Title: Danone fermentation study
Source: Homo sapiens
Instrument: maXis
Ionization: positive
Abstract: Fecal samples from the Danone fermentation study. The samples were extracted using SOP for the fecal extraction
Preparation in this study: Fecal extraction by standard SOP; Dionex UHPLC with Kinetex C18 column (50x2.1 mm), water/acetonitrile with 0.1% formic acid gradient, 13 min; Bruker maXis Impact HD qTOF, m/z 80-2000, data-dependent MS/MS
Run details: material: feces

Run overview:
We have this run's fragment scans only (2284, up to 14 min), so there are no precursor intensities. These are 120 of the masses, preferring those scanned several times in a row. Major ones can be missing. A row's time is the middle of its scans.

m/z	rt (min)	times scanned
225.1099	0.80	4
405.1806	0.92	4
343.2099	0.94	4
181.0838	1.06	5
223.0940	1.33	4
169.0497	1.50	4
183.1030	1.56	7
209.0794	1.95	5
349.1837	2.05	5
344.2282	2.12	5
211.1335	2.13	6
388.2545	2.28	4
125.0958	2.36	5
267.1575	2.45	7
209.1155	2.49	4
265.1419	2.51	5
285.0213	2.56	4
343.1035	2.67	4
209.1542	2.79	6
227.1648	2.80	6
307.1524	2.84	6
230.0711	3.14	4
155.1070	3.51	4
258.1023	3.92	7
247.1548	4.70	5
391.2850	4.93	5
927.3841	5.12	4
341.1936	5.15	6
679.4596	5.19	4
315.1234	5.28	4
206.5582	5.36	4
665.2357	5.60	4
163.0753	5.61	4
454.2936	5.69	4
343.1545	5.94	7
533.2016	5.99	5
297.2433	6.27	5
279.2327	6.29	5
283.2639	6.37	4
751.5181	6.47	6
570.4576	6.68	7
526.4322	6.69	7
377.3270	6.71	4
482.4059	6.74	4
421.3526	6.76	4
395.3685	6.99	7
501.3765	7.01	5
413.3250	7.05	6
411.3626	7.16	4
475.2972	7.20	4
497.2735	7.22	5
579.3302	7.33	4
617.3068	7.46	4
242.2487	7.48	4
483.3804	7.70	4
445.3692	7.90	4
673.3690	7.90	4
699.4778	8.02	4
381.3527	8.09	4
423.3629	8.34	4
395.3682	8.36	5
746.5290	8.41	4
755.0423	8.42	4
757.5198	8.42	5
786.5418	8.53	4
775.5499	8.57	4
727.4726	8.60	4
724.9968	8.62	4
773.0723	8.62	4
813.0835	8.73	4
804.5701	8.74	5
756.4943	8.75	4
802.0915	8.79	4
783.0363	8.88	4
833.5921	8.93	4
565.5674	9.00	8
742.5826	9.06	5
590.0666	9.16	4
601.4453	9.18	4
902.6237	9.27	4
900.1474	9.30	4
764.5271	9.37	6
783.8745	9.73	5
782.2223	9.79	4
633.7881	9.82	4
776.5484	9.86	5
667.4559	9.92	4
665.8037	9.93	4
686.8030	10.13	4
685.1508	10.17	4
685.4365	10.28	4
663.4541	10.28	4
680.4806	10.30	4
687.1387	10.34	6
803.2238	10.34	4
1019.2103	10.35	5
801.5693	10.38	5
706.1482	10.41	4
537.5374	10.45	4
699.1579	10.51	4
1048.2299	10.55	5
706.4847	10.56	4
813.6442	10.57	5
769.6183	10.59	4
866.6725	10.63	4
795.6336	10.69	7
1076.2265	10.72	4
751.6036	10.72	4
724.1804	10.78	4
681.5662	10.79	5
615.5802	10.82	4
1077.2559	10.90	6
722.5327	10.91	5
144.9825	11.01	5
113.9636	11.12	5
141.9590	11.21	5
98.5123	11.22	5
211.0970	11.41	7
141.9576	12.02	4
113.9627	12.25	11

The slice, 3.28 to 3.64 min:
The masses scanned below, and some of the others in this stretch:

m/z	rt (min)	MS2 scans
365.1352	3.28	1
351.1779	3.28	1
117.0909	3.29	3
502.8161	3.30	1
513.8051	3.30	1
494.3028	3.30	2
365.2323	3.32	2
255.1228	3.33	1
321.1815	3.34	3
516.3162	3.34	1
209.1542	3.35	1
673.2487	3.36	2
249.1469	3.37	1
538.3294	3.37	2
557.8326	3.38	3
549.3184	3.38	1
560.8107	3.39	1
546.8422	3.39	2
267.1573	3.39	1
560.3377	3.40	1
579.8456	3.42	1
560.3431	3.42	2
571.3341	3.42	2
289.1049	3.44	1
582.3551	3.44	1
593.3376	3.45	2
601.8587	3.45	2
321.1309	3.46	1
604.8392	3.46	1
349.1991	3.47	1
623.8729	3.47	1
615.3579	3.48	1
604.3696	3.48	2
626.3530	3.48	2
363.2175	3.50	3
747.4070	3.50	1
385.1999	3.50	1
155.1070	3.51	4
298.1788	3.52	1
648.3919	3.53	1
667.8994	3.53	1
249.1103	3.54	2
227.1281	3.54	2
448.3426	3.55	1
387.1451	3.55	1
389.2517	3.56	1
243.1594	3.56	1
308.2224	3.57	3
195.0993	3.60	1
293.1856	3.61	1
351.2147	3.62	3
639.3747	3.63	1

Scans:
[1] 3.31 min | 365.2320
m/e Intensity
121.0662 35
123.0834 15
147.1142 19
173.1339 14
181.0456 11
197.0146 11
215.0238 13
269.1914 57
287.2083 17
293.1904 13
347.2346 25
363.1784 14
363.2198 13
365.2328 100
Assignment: Ion formula probably C21H33O5+.

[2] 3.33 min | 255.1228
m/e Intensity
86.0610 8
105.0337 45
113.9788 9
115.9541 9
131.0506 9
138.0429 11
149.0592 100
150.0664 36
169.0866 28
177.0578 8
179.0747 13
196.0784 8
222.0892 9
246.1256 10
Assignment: Ion C13H19O5+, likely [M+H]+ of C13H18O5; structure open.
Chance of each structure for C13H18O5 [M+H]+: 2-[2-(2-hydroxyethoxy)ethoxy]ethyl benzoate, O=C(OCCOCCOCCO)c1ccccc1 (0.21); other (0.79)
Assigned peaks: 169.0866 C9H13O3+; 150.0664 C9H10O2+•; 149.0592 C9H9O2+; 105.0337 C7H5O+

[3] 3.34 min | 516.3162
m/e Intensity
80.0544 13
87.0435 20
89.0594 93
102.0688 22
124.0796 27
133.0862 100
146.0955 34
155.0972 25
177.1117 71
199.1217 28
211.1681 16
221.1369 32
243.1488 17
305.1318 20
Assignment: Ion formula probably C26H46NO9+.
Assigned peaks: 221.1369 C10H21O5+; 211.1681 C13H23O2+; 177.1117 C8H17O4+; 146.0955 C10H12N+; 133.0862 C6H13O3+; 89.0594 C4H9O2+; 87.0435 C4H7O2+

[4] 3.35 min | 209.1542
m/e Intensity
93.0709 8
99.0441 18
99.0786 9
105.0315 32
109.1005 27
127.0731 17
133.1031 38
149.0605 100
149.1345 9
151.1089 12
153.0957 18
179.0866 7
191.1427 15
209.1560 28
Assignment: Ion formula probably C13H21O2+. Some main peaks are unassigned, so the spectrum may be mixed.

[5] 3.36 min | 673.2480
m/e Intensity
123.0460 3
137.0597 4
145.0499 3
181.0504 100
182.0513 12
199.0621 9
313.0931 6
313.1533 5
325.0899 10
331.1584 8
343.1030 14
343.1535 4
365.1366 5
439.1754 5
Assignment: Ion formula C34H41O14+; adduct and structure open. A better scan would help confirm this.

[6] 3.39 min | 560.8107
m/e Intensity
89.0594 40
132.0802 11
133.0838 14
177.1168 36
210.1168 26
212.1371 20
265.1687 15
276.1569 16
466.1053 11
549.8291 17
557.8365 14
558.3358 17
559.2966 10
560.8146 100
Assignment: Fragments with one fitting formula: 132.0802 C9H10N+, 89.0594 C4H9O2+. Commonly read as 89.0594 (polyethylene glycol unit), though other structures fit.

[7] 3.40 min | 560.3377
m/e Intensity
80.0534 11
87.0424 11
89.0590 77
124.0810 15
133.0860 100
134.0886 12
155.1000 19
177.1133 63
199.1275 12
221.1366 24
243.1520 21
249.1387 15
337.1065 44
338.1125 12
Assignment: Fragments with one fitting formula: 133.0860 C6H13O3+, 89.0590 C4H9O2+. Commonly read as 133.0860 (polyethylene glycol unit), 89.0590 (polyethylene glycol unit), though other structures fit.

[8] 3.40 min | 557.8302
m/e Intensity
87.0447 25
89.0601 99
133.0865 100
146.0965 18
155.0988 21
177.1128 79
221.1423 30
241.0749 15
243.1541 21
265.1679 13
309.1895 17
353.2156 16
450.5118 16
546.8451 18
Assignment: Fragments with one fitting formula: 146.0965 C10H12N+, 133.0865 C6H13O3+, 89.0601 C4H9O2+, 87.0447 C4H7O2+. Commonly read as 133.0865 (polyethylene glycol unit), 89.0601 (polyethylene glycol unit), though other structures fit.

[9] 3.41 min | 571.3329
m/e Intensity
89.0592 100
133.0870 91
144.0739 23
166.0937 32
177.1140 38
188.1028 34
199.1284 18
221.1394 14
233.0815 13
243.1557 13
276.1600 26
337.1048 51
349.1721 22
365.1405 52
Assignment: Fragments with one fitting formula: 89.0592 C4H9O2+. Commonly read as 89.0592 (polyethylene glycol unit), though other structures fit.

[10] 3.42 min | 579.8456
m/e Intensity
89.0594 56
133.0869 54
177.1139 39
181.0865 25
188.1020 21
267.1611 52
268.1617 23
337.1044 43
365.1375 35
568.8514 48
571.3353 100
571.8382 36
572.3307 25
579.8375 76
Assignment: Fragments with one fitting formula: 89.0594 C4H9O2+. Commonly read as 89.0594 (polyethylene glycol unit), though other structures fit.

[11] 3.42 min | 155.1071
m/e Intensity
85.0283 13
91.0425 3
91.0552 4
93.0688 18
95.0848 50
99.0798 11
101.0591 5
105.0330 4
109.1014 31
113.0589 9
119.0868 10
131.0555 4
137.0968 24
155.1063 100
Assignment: Ion C9H15O2+, likely [M+H]+ of C9H14O2; structure open.
Chance of each structure for C9H14O2 [M+H]+: 5-pent-1-enyloxolan-2-one, CCCC=CC1CCC(=O)O1 (0.13); 5-(3-methylbut-1-enyl)oxolan-2-one, CC(C)C=CC1CCC(=O)O1 (0.04); other (0.83)
Assigned peaks: 155.1063 C9H15O2+ (precursor); 137.0968 C9H13O+; 113.0589 C6H9O2+; 109.1014 C8H13+; 101.0591 C5H9O2+; 99.0798 C6H11O+; 95.0848 C7H11+; 93.0688 C7H9+; 85.0283 C4H5O2+

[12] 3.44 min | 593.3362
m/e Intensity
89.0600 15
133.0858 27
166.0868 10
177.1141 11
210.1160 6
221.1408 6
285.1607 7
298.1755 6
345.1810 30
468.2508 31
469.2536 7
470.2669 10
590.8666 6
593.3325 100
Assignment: Ion formula probably C33H45N4O6+. A better scan would help confirm this.
Assigned peaks: 593.3325 C33H45N4O6+ (precursor); 345.1810 C19H25N2O4+; 298.1755 C14H24N3O4+; 285.1607 C17H21N2O2+; 210.1160 C14H14N2+•; 166.0868 C9H12NO2+

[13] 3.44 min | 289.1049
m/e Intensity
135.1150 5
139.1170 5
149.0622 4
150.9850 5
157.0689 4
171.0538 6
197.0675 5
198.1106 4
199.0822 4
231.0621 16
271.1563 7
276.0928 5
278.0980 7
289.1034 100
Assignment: Ion formula probably C14H18NaO5+.

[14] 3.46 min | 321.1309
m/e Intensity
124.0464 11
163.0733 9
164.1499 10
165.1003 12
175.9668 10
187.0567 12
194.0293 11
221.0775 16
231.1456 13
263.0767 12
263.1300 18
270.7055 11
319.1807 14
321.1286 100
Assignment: Ion formula probably C15H22NaO6+.

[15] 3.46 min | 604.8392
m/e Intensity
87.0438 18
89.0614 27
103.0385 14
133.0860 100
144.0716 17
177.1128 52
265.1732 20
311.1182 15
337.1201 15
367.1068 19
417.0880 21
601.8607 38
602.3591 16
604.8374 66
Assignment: Fragments with one fitting formula: 133.0860 C6H13O3+, 103.0385 C4H7O3+, 87.0438 C4H7O2+. Commonly read as 133.0860 (polyethylene glycol unit), though other structures fit.

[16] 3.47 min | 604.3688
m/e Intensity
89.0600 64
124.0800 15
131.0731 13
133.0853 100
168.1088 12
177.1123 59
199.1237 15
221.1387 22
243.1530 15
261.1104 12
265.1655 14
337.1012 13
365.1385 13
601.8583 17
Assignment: Ion formula C30H54NO11+; adduct and structure open. A better scan would help confirm this.
Assigned peaks: 337.1012 C12H19NO10+•; 265.1655 C12H25O6+; 261.1104 C15H17O4+; 221.1387 C10H21O5+; 177.1123 C8H17O4+; 133.0853 C6H13O3+; 131.0731 C9H9N+•; 89.0600 C4H9O2+

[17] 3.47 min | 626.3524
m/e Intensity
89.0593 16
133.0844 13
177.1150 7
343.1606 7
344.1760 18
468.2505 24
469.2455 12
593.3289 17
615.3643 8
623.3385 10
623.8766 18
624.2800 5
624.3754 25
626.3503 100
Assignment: Ion formula probably C30H53NNaO11+. Another ion of the same compound would help confirm this.

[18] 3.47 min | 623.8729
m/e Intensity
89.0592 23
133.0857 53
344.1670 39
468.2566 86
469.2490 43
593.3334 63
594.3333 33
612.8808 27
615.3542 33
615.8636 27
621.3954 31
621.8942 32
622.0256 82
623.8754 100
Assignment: Fragments with one fitting formula: 89.0592 C4H9O2+. Commonly read as 89.0592 (polyethylene glycol unit), though other structures fit.

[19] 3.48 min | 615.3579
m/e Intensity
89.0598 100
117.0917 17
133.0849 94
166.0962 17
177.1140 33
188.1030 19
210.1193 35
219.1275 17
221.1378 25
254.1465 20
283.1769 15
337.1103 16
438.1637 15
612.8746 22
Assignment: Fragments with one fitting formula: 117.0917 C6H13O2+, 89.0598 C4H9O2+. Commonly read as 89.0598 (polyethylene glycol unit), though other structures fit.

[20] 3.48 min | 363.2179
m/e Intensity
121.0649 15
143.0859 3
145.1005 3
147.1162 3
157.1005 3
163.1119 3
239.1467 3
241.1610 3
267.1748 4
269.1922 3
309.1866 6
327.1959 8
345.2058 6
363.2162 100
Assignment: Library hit: Hydrocortisone; C21H30O5; [M+H]+; CC12CCC(=O)C=C1CCC1C2C(O)CC2(C)C1CCC2(O)C(=O)CO. Stereochemistry is not determined. (Lipids and lipid-like molecules / Steroids and steroid derivatives).
Assigned peaks: 363.2162 C21H31O5+ (precursor); 345.2058 C21H29O4+; 327.1959 C21H27O3+; 267.1748 C19H23O+; 163.1119 C11H15O+; 157.1005 C12H13+; 147.1162 C11H15+; 145.1005 C11H13+; 143.0859 C11H11+; 121.0649 C8H9O+

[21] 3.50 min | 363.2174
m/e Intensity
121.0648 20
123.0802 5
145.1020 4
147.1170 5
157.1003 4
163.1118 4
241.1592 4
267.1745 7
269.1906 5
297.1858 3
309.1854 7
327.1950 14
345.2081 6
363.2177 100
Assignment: Hydrocortisone, C21H30O5, [M+H]+, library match (level 2). SMILES CC12CCC(=O)C=C1CCC1C2C(O)CC2(C)C1CCC2(O)C(=O)CO.
Assigned peaks: 363.2177 C21H31O5+ (precursor); 327.1950 C21H27O3+; 309.1854 C21H25O2+; 297.1858 C20H25O2+; 269.1906 C19H25O+; 267.1745 C19H23O+; 241.1592 C17H21O+; 163.1118 C11H15O+; 157.1003 C12H13+; 147.1170 C11H15+; 145.1020 C11H13+; 123.0802 C8H11O+; 121.0648 C8H9O+

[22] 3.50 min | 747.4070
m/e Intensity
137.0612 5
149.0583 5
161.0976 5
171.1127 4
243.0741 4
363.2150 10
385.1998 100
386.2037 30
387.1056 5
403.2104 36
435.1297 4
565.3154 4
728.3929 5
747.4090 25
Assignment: Appears at about the same time as scan 20, and the two masses fit one molecule, C21H30O5, as [M+H]+ there and [2M+Na]+ here. The ion is then C42H60NaO10+.
Assigned peaks: 747.4090 C42H60NaO10+ (precursor); 435.1297 C21H23O10+

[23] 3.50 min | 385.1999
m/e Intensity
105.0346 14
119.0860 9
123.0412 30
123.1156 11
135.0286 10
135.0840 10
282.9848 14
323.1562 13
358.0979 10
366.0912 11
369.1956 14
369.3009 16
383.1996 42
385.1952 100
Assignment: Appears at about the same time as scan 20, and the two masses fit one molecule, C21H30O5, as [M+H]+ there and [M+Na]+ here. Without that clue: Fragments with one fitting formula: 119.0860 C9H11+.

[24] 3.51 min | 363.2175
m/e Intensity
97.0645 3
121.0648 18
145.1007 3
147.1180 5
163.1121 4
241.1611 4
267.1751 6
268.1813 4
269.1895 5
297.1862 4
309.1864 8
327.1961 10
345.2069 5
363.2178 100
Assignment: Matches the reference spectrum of Hydrocortisone. Formula C21H30O5, ion [M+H]+, structure O=C(CO)C1(O)CCC2C3CCC4=CC(=O)CCC4(C)C3C(O)CC21C.
Assigned peaks: 363.2178 C21H31O5+ (precursor); 345.2069 C21H29O4+; 327.1961 C21H27O3+; 297.1862 C20H25O2+; 269.1895 C19H25O+; 268.1813 C19H24O+•; 267.1751 C19H23O+; 163.1121 C11H15O+; 145.1007 C11H13+; 121.0648 C8H9O+; 97.0645 C6H9O+

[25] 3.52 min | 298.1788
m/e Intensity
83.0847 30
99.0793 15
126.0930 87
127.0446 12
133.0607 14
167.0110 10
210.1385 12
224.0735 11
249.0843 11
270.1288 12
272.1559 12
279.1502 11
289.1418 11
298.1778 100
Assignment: Ion formula probably C17H25NNaO2+. A better scan would help confirm this.

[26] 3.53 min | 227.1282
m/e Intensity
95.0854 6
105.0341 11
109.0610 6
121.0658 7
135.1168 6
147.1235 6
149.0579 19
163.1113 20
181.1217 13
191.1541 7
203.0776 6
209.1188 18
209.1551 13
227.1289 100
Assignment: Ion formula C12H19O4+; adduct and structure open.

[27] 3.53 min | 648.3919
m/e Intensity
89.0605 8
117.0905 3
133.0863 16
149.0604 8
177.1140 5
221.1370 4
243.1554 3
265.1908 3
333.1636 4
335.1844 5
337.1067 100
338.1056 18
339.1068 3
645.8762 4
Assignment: Fragments with one fitting formula: 133.0863 C6H13O3+, 89.0605 C4H9O2+. Commonly read as 133.0863 (polyethylene glycol unit), though other structures fit.

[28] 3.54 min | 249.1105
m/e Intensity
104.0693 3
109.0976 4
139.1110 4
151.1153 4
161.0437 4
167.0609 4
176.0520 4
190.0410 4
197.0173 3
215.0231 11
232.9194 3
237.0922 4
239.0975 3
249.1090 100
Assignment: Ion formula probably C12H18NaO4+. A better scan would help confirm this.

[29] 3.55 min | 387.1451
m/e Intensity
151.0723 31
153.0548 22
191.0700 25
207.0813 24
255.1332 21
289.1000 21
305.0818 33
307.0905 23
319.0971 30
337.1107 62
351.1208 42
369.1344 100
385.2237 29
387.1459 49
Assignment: Ion formula C21H23O7+; adduct and structure open. A better scan would help confirm this.

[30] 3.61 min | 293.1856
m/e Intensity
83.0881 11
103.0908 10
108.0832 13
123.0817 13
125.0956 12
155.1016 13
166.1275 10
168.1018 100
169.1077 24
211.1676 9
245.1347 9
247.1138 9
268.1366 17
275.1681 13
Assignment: Ion formula C16H25N2O3+; adduct and structure open.
Assigned peaks: 168.1018 C9H14NO2+; 125.0956 C8H13O+

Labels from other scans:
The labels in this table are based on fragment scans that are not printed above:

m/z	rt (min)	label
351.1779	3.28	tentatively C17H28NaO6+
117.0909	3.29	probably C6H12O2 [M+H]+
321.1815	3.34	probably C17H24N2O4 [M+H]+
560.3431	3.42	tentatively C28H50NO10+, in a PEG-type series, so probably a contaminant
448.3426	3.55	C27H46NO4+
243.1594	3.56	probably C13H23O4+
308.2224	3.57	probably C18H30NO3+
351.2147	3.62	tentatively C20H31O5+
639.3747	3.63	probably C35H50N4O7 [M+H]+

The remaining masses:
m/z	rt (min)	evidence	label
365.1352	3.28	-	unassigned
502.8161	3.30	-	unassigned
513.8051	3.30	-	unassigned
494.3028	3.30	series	probably a PEG-type polymer or detergent, one of a series 44.026 Da apart in neutral mass
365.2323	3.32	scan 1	tentatively C21H33O5+
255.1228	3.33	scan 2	probably C13H18O5 [M+H]+
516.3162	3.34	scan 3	tentatively C26H46NO9+, in a PEG-type series, so probably a contaminant
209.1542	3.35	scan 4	tentatively C13H21O2+ (the spectrum may be mixed)
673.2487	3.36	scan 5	probably C34H41O14+
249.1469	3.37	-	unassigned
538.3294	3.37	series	probably a PEG-type polymer or detergent, one of a series 44.026 Da apart in neutral mass
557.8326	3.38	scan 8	unassigned
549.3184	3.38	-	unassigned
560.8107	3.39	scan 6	unassigned
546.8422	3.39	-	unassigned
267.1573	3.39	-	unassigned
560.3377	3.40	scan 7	unassigned
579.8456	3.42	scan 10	unassigned
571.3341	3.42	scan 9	unassigned
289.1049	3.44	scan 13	tentatively C14H18NaO5+
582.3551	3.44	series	probably a PEG-type polymer or detergent, one of a series 44.026 Da apart in neutral mass
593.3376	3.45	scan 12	tentatively C33H45N4O6+
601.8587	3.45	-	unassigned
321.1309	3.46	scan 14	tentatively C15H22NaO6+
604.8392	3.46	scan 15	unassigned
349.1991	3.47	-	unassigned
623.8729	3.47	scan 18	unassigned
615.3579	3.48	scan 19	unassigned
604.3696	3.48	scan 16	probably C30H54NO11+, in a PEG-type series, so probably a contaminant
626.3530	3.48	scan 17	tentatively C30H53NNaO11+
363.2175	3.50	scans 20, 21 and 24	putatively Hydrocortisone, C21H30O5 [M+H]+
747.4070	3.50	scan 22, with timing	probably [2M+Na]+ of the molecule that gives 363.2175 (putatively Hydrocortisone)
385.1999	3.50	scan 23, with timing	probably [M+Na]+ of the molecule that gives 363.2175 (putatively Hydrocortisone)
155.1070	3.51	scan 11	probably C9H14O2 [M+H]+
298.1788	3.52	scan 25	tentatively C17H25NNaO2+
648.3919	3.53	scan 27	unassigned
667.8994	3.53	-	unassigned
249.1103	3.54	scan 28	tentatively C12H18NaO4+
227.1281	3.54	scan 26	probably C12H19O4+
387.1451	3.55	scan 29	probably C21H23O7+
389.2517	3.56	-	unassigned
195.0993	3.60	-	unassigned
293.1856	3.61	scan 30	C16H25N2O3+

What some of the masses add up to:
- At 3.50 min, 3 masses probably come from one molecule, putatively Hydrocortisone (C21H30O5): 363.2175 [M+H]+, 385.1999 [M+Na]+ and 747.4070 [2M+Na]+.